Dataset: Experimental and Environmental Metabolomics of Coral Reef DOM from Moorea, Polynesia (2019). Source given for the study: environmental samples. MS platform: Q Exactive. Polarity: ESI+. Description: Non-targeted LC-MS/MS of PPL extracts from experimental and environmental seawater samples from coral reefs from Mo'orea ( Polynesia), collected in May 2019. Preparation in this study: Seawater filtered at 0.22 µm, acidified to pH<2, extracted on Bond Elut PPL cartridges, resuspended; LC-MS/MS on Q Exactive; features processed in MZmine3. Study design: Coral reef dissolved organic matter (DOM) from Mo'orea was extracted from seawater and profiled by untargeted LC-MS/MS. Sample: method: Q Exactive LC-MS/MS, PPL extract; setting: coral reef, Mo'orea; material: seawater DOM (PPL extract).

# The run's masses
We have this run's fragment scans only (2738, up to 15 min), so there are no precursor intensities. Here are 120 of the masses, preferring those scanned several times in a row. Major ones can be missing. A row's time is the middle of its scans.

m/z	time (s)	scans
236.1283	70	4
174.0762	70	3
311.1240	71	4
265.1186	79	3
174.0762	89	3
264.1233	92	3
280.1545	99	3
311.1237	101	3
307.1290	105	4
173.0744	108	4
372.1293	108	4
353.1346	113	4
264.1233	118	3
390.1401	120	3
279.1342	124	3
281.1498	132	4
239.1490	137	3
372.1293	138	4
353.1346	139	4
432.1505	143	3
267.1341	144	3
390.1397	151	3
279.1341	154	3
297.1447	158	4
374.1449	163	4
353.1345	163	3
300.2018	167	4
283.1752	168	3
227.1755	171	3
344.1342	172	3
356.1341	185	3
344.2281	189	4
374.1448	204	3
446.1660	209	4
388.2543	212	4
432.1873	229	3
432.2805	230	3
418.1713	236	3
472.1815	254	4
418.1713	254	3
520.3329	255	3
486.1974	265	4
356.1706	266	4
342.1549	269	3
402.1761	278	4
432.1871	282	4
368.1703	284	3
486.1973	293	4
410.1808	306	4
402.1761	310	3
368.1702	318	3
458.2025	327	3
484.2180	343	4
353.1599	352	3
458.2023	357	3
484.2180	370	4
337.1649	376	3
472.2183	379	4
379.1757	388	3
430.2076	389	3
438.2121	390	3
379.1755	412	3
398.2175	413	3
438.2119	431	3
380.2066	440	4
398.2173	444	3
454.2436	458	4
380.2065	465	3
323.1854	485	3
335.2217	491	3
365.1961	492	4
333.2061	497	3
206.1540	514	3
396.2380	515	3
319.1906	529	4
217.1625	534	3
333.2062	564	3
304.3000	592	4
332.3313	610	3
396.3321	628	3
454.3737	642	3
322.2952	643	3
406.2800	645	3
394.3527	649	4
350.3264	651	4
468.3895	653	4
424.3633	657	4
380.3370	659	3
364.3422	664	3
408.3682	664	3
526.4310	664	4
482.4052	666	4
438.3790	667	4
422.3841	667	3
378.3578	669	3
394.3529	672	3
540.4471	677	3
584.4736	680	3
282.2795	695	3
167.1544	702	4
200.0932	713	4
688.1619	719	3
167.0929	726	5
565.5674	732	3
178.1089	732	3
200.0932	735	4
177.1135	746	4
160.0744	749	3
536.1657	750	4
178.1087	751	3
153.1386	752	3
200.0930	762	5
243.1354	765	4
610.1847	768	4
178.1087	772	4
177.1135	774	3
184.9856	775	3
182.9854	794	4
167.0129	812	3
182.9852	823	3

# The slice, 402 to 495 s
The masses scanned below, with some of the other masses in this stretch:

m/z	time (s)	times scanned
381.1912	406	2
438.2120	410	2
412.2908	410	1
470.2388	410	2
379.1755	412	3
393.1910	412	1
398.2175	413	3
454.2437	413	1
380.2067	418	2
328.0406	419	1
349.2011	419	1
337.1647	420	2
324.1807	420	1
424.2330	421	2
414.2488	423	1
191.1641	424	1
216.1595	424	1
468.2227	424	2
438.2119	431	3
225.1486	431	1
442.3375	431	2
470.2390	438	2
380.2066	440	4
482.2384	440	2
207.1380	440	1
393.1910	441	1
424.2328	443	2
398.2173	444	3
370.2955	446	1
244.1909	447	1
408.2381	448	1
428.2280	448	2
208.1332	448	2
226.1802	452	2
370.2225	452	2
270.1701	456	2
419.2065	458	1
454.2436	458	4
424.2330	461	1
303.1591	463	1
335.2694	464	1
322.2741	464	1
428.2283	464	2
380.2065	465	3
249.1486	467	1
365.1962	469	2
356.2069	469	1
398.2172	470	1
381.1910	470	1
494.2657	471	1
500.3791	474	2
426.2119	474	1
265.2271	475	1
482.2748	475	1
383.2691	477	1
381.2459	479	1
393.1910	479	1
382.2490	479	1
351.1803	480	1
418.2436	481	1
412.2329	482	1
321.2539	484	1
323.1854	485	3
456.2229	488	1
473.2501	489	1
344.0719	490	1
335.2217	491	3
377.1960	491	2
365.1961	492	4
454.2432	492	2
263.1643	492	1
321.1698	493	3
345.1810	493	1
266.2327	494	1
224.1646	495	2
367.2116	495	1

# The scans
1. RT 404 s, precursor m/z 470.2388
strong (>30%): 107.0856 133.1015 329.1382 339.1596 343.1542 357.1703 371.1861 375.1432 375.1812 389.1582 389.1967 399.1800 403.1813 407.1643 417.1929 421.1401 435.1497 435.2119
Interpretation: Likely formula C23H32O9 ([M+NH4]+, ion C23H36NO9+).
Peaks: 107.0856 = C8H11+; 133.1015 = C10H13+; 339.1596 = C21H23O4+; 343.1542 = C20H23O5+; 357.1703 = C21H25O5+; 371.1861 = C22H27O5+; 375.1432 = C20H23O7+; 375.1812 = C21H27O6+; 389.1967 = C22H29O6+; 399.1800 = C23H27O6+

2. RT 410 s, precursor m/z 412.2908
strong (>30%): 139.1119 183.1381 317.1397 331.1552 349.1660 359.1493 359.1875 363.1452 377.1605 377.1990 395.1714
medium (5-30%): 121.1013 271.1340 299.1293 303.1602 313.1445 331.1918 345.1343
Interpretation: Likely formula C19H38O8 ([M+NH4]+, ion C19H42NO8+). Much of the strong signal is not assigned to this ion.

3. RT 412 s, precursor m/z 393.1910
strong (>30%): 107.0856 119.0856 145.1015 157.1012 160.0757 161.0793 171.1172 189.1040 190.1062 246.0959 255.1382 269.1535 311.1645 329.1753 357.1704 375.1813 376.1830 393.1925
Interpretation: Best ion formula, uncertain: C21H29O7+.
Peaks: 107.0856 = C8H11+; 119.0856 = C9H11+; 145.1015 = C11H13+; 157.1012 = C12H13+; 171.1172 = C13H15+; 255.1382 = C17H19O2+; 269.1535 = C18H21O2+; 311.1645 = C20H23O3+; 329.1753 = C20H25O4+ (CH2O2 + H2O lost); 357.1704 = C21H25O5+ (2 H2O lost); 375.1813 = C21H27O6+ (H2O lost); 393.1925 = C21H29O7+ (precursor)

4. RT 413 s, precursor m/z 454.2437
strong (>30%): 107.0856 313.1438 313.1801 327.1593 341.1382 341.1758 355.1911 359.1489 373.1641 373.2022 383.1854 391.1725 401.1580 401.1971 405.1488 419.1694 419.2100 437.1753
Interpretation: Likely formula C23H32O8 ([M+NH4]+, ion C23H36NO8+).
Peaks: 107.0856 = C8H11+; 313.1801 = C20H25O3+; 327.1593 = C20H23O4+; 341.1382 = C20H21O5+; 341.1758 = C21H25O4+; 355.1911 = C22H27O4+; 359.1489 = C20H23O6+; 373.1641 = C21H25O6+; 373.2022 = C22H29O5+; 383.1854 = C23H27O5+; 401.1971 = C23H29O6+ (2 H2O + NH3 lost)

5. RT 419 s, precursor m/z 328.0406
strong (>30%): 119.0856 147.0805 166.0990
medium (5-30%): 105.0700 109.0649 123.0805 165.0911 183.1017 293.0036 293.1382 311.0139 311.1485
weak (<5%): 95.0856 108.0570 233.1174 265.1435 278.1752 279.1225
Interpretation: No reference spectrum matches. Ranked ion formulas (unconfirmed): C14H15ClNO4S+ 0.41. Fragments with one fitting formula: 123.0805 C8H11O+, 119.0856 C9H11+, 109.0649 C7H9O+, 105.0700 C8H9+.

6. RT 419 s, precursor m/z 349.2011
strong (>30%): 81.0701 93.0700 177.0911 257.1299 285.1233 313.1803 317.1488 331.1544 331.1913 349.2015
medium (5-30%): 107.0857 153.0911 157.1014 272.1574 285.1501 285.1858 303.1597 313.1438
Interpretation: Likely formula C20H28O5 ([M+H]+, ion C20H29O5+).
Peaks: 81.0701 = C6H9+; 93.0700 = C7H9+; 107.0857 = C8H11+; 153.0911 = C9H13O2+; 157.1014 = C12H13+; 177.0911 = C11H13O2+; 285.1858 = C19H25O2+ (CH2O2 + H2O lost); 303.1597 = C18H23O4+ (C2H6O lost); 313.1803 = C20H25O3+ (2 H2O lost); 331.1913 = C20H27O4+ (H2O lost); 349.2015 = C20H29O5+ (precursor)

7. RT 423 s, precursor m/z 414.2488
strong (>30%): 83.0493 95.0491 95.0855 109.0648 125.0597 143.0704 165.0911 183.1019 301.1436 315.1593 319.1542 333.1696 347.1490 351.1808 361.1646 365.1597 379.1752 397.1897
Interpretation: Composition C21H36NO7+; not identified further.
Peaks: 83.0493 = C5H7O+; 95.0491 = C6H7O+; 95.0855 = C7H11+; 109.0648 = C7H9O+; 125.0597 = C7H9O2+; 143.0704 = C7H11O3+; 165.0911 = C10H13O2+; 183.1019 = C10H15O3+; 301.1436 = C18H21O4+; 315.1593 = C19H23O4+; 319.1542 = C18H23O5+; 333.1696 = C19H25O5+; 351.1808 = C19H27O6+

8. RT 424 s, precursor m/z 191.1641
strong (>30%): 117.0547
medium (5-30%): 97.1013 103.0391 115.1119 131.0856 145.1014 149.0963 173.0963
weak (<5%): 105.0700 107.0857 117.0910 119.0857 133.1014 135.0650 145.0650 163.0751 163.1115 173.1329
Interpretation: Composition C10H23O3+; not identified further. This scan alone may not settle the call. Much of the strong signal is not assigned to this ion.

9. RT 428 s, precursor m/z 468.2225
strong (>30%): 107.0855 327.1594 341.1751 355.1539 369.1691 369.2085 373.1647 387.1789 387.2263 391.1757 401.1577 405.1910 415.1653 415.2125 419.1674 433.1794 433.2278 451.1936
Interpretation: Likely formula C23H30O9 ([M+NH4]+, ion C23H34NO9+).
Peaks: 107.0855 = C8H11+; 327.1594 = C20H23O4+; 341.1751 = C21H25O4+; 355.1539 = C21H23O5+; 369.1691 = C22H25O5+; 373.1647 = C21H25O6+; 391.1757 = C21H27O7+ (C2H7NO2 lost); 405.1910 = C22H29O7+ (CH5NO2 lost)

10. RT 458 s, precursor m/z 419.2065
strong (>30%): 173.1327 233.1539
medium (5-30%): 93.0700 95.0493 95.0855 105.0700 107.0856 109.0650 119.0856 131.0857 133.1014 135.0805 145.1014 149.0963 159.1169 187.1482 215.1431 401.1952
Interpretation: Composition C23H31O7+; not identified further.
Peaks: 93.0700 = C7H9+; 95.0493 = C6H7O+; 95.0855 = C7H11+; 105.0700 = C8H9+; 107.0856 = C8H11+; 109.0650 = C7H9O+; 119.0856 = C9H11+; 131.0857 = C10H11+; 133.1014 = C10H13+; 135.0805 = C9H11O+; 145.1014 = C11H13+; 149.0963 = C10H13O+; 159.1169 = C12H15+; 173.1327 = C13H17+; 187.1482 = C14H19+; 215.1431 = C15H19O+; 233.1539 = C15H21O2+; 401.1952 = C23H29O6+ (H2O lost)

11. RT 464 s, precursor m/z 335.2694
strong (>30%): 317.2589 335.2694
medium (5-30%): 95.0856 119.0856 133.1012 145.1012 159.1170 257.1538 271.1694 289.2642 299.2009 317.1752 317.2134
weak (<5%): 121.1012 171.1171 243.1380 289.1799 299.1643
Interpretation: Composition C20H35N2O2+; not identified further.
Peaks: 95.0856 = C7H11+; 119.0856 = C9H11+; 121.1012 = C9H13+; 133.1012 = C10H13+; 145.1012 = C11H13+; 159.1170 = C12H15+; 171.1171 = C13H15+; 289.2642 = C19H33N2+ (CH2O2 lost); 317.2589 = C20H33N2O+ (H2O lost); 335.2694 = C20H35N2O2+ (precursor)

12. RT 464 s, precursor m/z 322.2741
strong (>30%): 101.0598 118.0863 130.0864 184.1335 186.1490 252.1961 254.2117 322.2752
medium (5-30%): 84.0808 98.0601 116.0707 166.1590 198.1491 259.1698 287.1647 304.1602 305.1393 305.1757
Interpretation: Likely formula C20H35NO2 ([M+H]+, ion C20H36NO2+).
Peaks: 84.0808 = C5H10N+; 98.0601 = C5H8NO+; 101.0598 = C5H9O2+; 116.0707 = C5H10NO2+; 118.0863 = C5H12NO2+; 130.0864 = C6H12NO2+; 166.1590 = C11H20N+; 184.1335 = C10H18NO2+; 186.1490 = C10H20NO2+; 198.1491 = C11H20NO2+; 252.1961 = C15H26NO2+ (C5H10 lost); 254.2117 = C15H28NO2+ (C5H8 lost); 322.2752 = C20H36NO2+ (precursor)

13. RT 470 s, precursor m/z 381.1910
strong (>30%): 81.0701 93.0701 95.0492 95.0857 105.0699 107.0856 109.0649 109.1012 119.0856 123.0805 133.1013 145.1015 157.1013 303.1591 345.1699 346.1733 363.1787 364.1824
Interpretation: Likely formula C20H28O7 ([M+H]+, ion C20H29O7+).
Peaks: 81.0701 = C6H9+; 93.0701 = C7H9+; 95.0492 = C6H7O+; 95.0857 = C7H11+; 105.0699 = C8H9+; 107.0856 = C8H11+; 109.0649 = C7H9O+; 109.1012 = C8H13+; 119.0856 = C9H11+; 123.0805 = C8H11O+; 133.1013 = C10H13+; 145.1015 = C11H13+; 157.1013 = C12H13+; 303.1591 = C18H23O4+ (C2H6O3 lost); 345.1699 = C20H25O5+ (2 H2O lost)

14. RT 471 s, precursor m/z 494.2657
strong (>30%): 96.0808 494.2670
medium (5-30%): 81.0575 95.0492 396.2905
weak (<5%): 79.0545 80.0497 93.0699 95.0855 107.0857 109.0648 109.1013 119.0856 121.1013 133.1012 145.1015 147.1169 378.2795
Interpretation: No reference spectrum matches. Ranked ion formulas (unconfirmed): C26H41NO6P+ 0.53; C28H36N3O5+ 0.31. Top candidate: [M+H]+ of C26H40NO6P. Assuming C26H41NO6P+: fragment formulas: 396.2905 C26H38NO2+, 119.0856 C9H11+, 109.1013 C8H13+, 107.0857 C8H11+, 96.0808 C6H10N+, 95.0492 C6H7O+.

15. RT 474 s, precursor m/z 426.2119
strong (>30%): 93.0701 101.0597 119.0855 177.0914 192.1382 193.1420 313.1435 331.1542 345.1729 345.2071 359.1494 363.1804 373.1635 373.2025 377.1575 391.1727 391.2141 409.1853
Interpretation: Composition C21H32NO8+; not identified further.
Peaks: 93.0701 = C7H9+; 101.0597 = C5H9O2+; 119.0855 = C9H11+; 177.0914 = C11H13O2+; 192.1382 = C12H18NO+; 313.1435 = C19H21O4+; 331.1542 = C19H23O5+; 359.1494 = C20H23O6+; 363.1804 = C20H27O6+ (CH5NO2 lost); 409.1853 = C21H29O8+ (NH3 lost)

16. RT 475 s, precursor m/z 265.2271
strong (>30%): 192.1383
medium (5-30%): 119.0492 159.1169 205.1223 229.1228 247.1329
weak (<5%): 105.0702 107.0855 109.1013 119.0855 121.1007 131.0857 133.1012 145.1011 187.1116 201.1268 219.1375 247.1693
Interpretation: Best ion formula, uncertain: C16H29N2O+. The call may need more than this one scan.
Peaks: 109.1013 = C8H13+; 119.0492 = C8H7O+; 119.0855 = C9H11+; 133.1012 = C10H13+; 145.1011 = C11H13+; 192.1383 = C12H18NO+ (C4H11N lost)

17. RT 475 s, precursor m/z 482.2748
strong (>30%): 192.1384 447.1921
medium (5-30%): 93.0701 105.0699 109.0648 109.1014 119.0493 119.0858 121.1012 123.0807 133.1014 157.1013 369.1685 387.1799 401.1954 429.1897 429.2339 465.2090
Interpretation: Composition C25H40NO8+; not identified further.
Peaks: 93.0701 = C7H9+; 105.0699 = C8H9+; 109.0648 = C7H9O+; 109.1014 = C8H13+; 119.0493 = C8H7O+; 119.0858 = C9H11+; 121.1012 = C9H13+; 123.0807 = C8H11O+; 133.1014 = C10H13+; 157.1013 = C12H13+; 192.1384 = C12H18NO+; 387.1799 = C22H27O6+; 401.1954 = C23H29O6+

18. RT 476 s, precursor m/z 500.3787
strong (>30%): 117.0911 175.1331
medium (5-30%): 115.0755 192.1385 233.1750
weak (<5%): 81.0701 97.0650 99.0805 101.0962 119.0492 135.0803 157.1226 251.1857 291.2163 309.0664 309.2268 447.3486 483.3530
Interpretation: [M+NH4]+ of C24H50O9, probably PPG (8), CC(O)COC(C)COC(C)COC(C)COC(C)COC(C)COC(C)COC(C)CO.
Possible structures for C24H50O9 [M+NH4]+ (probability): 0.76 PPG (8), CC(O)COC(C)COC(C)COC(C)COC(C)COC(C)COC(C)COC(C)CO; 0.05 OCCCOCCCOCCCOCCCOCCCOCCCOCCCOCCCO; 0.04 CC(O)COC(C)COC(C)COC(C)COCC(C)OCC(C)OCC(C)OCC(C)O; 0.15 something else
Peaks: 99.0805 = C6H11O+; 101.0962 = C6H13O+; 115.0755 = C6H11O2+; 117.0911 = C6H13O2+; 175.1331 = C9H19O3+; 192.1385 = C12H18NO+; 233.1750 = C12H25O4+; 483.3530 = C24H51O9+ (NH3 lost)

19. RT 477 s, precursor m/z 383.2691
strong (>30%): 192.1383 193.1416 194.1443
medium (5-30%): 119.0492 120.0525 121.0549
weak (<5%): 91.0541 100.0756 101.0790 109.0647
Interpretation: Composition C24H35N2O2+; not identified further. Much of the strong signal is not assigned to this ion.

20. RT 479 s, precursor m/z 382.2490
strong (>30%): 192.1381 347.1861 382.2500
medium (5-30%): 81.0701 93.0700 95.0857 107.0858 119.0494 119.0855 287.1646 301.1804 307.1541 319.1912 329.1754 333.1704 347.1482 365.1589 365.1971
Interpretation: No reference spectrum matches. Formula: undetermined. Fragments with one fitting formula: 119.0855 C9H11+, 107.0858 C8H11+, 95.0857 C7H11+, 93.0700 C7H9+, 81.0701 C6H9+.

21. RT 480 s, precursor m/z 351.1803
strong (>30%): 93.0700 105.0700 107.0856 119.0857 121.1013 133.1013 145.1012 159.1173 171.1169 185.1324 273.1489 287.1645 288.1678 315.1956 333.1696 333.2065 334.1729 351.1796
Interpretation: Likely formula C19H26O6 ([M+H]+, ion C19H27O6+).
Peaks: 93.0700 = C7H9+; 105.0700 = C8H9+; 107.0856 = C8H11+; 119.0857 = C9H11+; 121.1013 = C9H13+; 133.1013 = C10H13+; 145.1012 = C11H13+; 159.1173 = C12H15+; 171.1169 = C13H15+; 185.1324 = C14H17+; 273.1489 = C17H21O3+ (C2H6O3 lost); 287.1645 = C18H23O3+ (CH2O2 + H2O lost); 333.1696 = C19H25O5+ (H2O lost); 351.1796 = C19H27O6+ (precursor)

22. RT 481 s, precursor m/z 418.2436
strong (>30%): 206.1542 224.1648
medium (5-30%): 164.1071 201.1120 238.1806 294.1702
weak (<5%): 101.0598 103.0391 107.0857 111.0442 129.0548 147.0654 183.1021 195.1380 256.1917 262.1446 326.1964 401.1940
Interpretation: Best ion formula, uncertain: C20H36NO8+.
Peaks: 103.0391 = C4H7O3+; 164.1071 = C10H14NO+; 195.1380 = C12H19O2+; 201.1120 = C10H17O4+; 206.1542 = C13H20NO+; 224.1648 = C13H22NO2+; 238.1806 = C14H24NO2+; 326.1964 = C17H28NO5+ (C3H8O3 lost)

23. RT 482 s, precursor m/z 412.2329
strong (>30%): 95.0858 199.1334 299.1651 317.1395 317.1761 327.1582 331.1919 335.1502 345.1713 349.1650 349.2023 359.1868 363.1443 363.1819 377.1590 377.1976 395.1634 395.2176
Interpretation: Likely formula C21H30O7 ([M+NH4]+, ion C21H34NO7+).
Peaks: 95.0858 = C7H11+; 199.1334 = C11H19O3+; 299.1651 = C19H23O3+; 317.1395 = C18H21O5+; 317.1761 = C19H25O4+; 335.1502 = C18H23O6+; 349.1650 = C19H25O6+; 349.2023 = C20H29O5+ (CH5NO2 lost)

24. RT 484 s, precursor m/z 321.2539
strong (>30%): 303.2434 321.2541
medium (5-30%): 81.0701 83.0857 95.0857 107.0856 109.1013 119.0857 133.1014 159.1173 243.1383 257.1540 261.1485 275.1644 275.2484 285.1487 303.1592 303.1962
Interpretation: Composition C19H33N2O2+; not identified further.
Peaks: 81.0701 = C6H9+; 83.0857 = C6H11+; 95.0857 = C7H11+; 107.0856 = C8H11+; 109.1013 = C8H13+; 119.0857 = C9H11+; 133.1014 = C10H13+; 159.1173 = C12H15+; 275.2484 = C18H31N2+ (CH2O2 lost); 303.2434 = C19H31N2O+ (H2O lost); 321.2541 = C19H33N2O2+ (precursor)

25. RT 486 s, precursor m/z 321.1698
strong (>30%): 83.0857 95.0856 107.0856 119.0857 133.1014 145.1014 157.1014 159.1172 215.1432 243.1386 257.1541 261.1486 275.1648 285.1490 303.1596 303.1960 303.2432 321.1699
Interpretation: Likely formula C18H24O5 ([M+H]+, ion C18H25O5+).
Peaks: 83.0857 = C6H11+; 95.0856 = C7H11+; 107.0856 = C8H11+; 119.0857 = C9H11+; 133.1014 = C10H13+; 145.1014 = C11H13+; 157.1014 = C12H13+; 159.1172 = C12H15+; 215.1432 = C15H19O+; 243.1386 = C16H19O2+ (C2H6O3 lost); 257.1541 = C17H21O2+ (CH2O2 + H2O lost); 261.1486 = C16H21O3+ (C2H4O2 lost); 275.1648 = C17H23O3+ (CH2O2 lost); 285.1490 = C18H21O3+ (2 H2O lost); 303.1596 = C18H23O4+ (H2O lost); 321.1699 = C18H25O5+ (precursor)

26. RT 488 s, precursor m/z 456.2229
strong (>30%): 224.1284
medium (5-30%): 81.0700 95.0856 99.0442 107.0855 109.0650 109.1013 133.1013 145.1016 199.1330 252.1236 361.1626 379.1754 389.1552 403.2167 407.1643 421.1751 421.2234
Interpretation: Best ion formula, uncertain: C22H34NO9+.
Peaks: 81.0700 = C6H9+; 95.0856 = C7H11+; 99.0442 = C5H7O2+; 107.0855 = C8H11+; 109.0650 = C7H9O+; 109.1013 = C8H13+; 133.1013 = C10H13+; 145.1016 = C11H13+; 199.1330 = C11H19O3+; 224.1284 = C12H18NO3+; 252.1236 = C13H18NO4+; 379.1754 = C20H27O7+ (C2H7NO2 lost)

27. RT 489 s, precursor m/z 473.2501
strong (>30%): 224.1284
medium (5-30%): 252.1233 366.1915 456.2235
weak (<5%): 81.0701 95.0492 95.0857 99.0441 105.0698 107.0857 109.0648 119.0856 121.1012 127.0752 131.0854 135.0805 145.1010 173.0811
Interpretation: Best ion formula, uncertain: C25H38NaO7+. This ion alone may not settle the call. Much of the strong signal is not assigned to this ion.

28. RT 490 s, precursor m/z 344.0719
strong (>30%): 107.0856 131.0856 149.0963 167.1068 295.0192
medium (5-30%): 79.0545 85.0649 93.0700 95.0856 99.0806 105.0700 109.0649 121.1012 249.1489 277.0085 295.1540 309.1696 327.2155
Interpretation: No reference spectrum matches. Ranked ion formulas (unconfirmed): C15H19ClNO4S+ 0.08. Fragments with one fitting formula: 131.0856 C10H11+, 121.1012 C9H13+, 109.0649 C7H9O+, 107.0856 C8H11+, 105.0700 C8H9+, 99.0806 C6H11O+, 95.0856 C7H11+, 93.0700 C7H9+, 85.0649 C5H9O+, 79.0545 C6H7+.

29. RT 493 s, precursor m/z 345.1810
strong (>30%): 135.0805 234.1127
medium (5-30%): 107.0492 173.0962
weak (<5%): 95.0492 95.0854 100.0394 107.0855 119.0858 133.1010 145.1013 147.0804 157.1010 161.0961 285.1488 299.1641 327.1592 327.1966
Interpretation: Composition C19H25N2O4+; not identified further.
Peaks: 107.0492 = C7H7O+; 135.0805 = C9H11O+; 173.0962 = C12H13O+; 234.1127 = C13H16NO3+

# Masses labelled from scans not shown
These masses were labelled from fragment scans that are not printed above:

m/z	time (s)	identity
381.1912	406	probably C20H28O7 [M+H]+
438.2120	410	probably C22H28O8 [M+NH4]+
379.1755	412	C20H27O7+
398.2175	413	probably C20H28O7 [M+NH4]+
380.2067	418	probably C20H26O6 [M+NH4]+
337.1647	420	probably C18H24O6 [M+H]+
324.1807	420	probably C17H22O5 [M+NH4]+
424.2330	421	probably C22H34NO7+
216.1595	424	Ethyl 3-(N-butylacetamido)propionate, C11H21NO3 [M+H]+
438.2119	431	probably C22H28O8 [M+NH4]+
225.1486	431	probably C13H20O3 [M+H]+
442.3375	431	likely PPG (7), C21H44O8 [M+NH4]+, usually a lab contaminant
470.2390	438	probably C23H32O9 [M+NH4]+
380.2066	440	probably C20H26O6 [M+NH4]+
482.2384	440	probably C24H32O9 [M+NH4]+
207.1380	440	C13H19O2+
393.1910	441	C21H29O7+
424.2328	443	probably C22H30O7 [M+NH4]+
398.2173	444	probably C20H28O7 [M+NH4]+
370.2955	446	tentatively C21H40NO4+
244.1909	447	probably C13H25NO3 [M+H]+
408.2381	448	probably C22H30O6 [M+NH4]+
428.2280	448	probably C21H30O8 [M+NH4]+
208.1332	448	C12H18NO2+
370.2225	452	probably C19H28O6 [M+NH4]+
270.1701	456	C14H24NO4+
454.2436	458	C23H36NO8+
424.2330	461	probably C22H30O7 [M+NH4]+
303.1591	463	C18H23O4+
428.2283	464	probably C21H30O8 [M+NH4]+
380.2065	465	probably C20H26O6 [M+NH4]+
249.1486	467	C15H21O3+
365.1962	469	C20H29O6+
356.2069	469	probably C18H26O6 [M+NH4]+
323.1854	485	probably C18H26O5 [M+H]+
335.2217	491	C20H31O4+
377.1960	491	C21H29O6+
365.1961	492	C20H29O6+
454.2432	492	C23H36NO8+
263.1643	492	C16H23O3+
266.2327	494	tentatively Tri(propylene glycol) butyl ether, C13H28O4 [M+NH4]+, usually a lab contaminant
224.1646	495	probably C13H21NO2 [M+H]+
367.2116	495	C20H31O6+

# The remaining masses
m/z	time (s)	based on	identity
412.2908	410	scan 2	probably C19H38O8 [M+NH4]+ (the spectrum may be mixed)
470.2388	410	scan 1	probably C23H32O9 [M+NH4]+
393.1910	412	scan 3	tentatively C21H29O7+
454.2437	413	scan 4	probably C23H32O8 [M+NH4]+
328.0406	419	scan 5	unknown
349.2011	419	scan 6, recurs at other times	probably C20H28O5 [M+H]+ (perhaps background, or a peak's tail)
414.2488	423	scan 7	C21H36NO7+
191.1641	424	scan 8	probably C10H23O3+ (the spectrum may be mixed)
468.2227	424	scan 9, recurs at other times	probably C23H30O9 [M+NH4]+ (perhaps background, or a peak's tail)
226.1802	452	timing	probably [M+H-H2O]+ of the molecule that gives 244.1909 (C13H25NO3)
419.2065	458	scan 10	C23H31O7+
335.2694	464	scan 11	C20H35N2O2+
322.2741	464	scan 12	probably C20H35NO2 [M+H]+
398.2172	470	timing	probably [M+NH4]+ of the molecule that gives 381.1910 (C20H28O7)
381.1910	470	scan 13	probably C20H28O7 [M+H]+
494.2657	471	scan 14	unknown
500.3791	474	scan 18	likely PPG (8), C24H50O9 [M+NH4]+, usually a lab contaminant
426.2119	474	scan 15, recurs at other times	C21H32NO8+ (perhaps background, or a peak's tail)
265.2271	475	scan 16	tentatively C16H29N2O+
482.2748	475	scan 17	C25H40NO8+
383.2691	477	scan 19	probably C24H35N2O2+ (the spectrum may be mixed)
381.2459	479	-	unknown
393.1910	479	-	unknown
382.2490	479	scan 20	unknown
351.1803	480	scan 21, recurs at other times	probably C19H26O6 [M+H]+ (perhaps background, or a peak's tail)
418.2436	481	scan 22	tentatively C20H36NO8+
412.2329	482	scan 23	probably C21H30O7 [M+NH4]+
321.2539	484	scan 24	C19H33N2O2+
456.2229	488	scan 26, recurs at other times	tentatively C22H34NO9+ (perhaps background, or a peak's tail)
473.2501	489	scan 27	tentatively C25H38NaO7+ (the spectrum may be mixed)
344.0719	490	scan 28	unknown
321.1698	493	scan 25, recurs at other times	probably C18H24O5 [M+H]+ (perhaps background, or a peak's tail)
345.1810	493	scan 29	C19H25N2O4+

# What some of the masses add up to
- At 447 s, 2 masses probably come from one molecule, C13H25NO3: 244.1909 [M+H]+ and 226.1802 [M+H-H2O]+.
- At 470 s, 2 masses probably come from one molecule, C20H28O7: 381.1910 [M+H]+ and 398.2172 [M+NH4]+.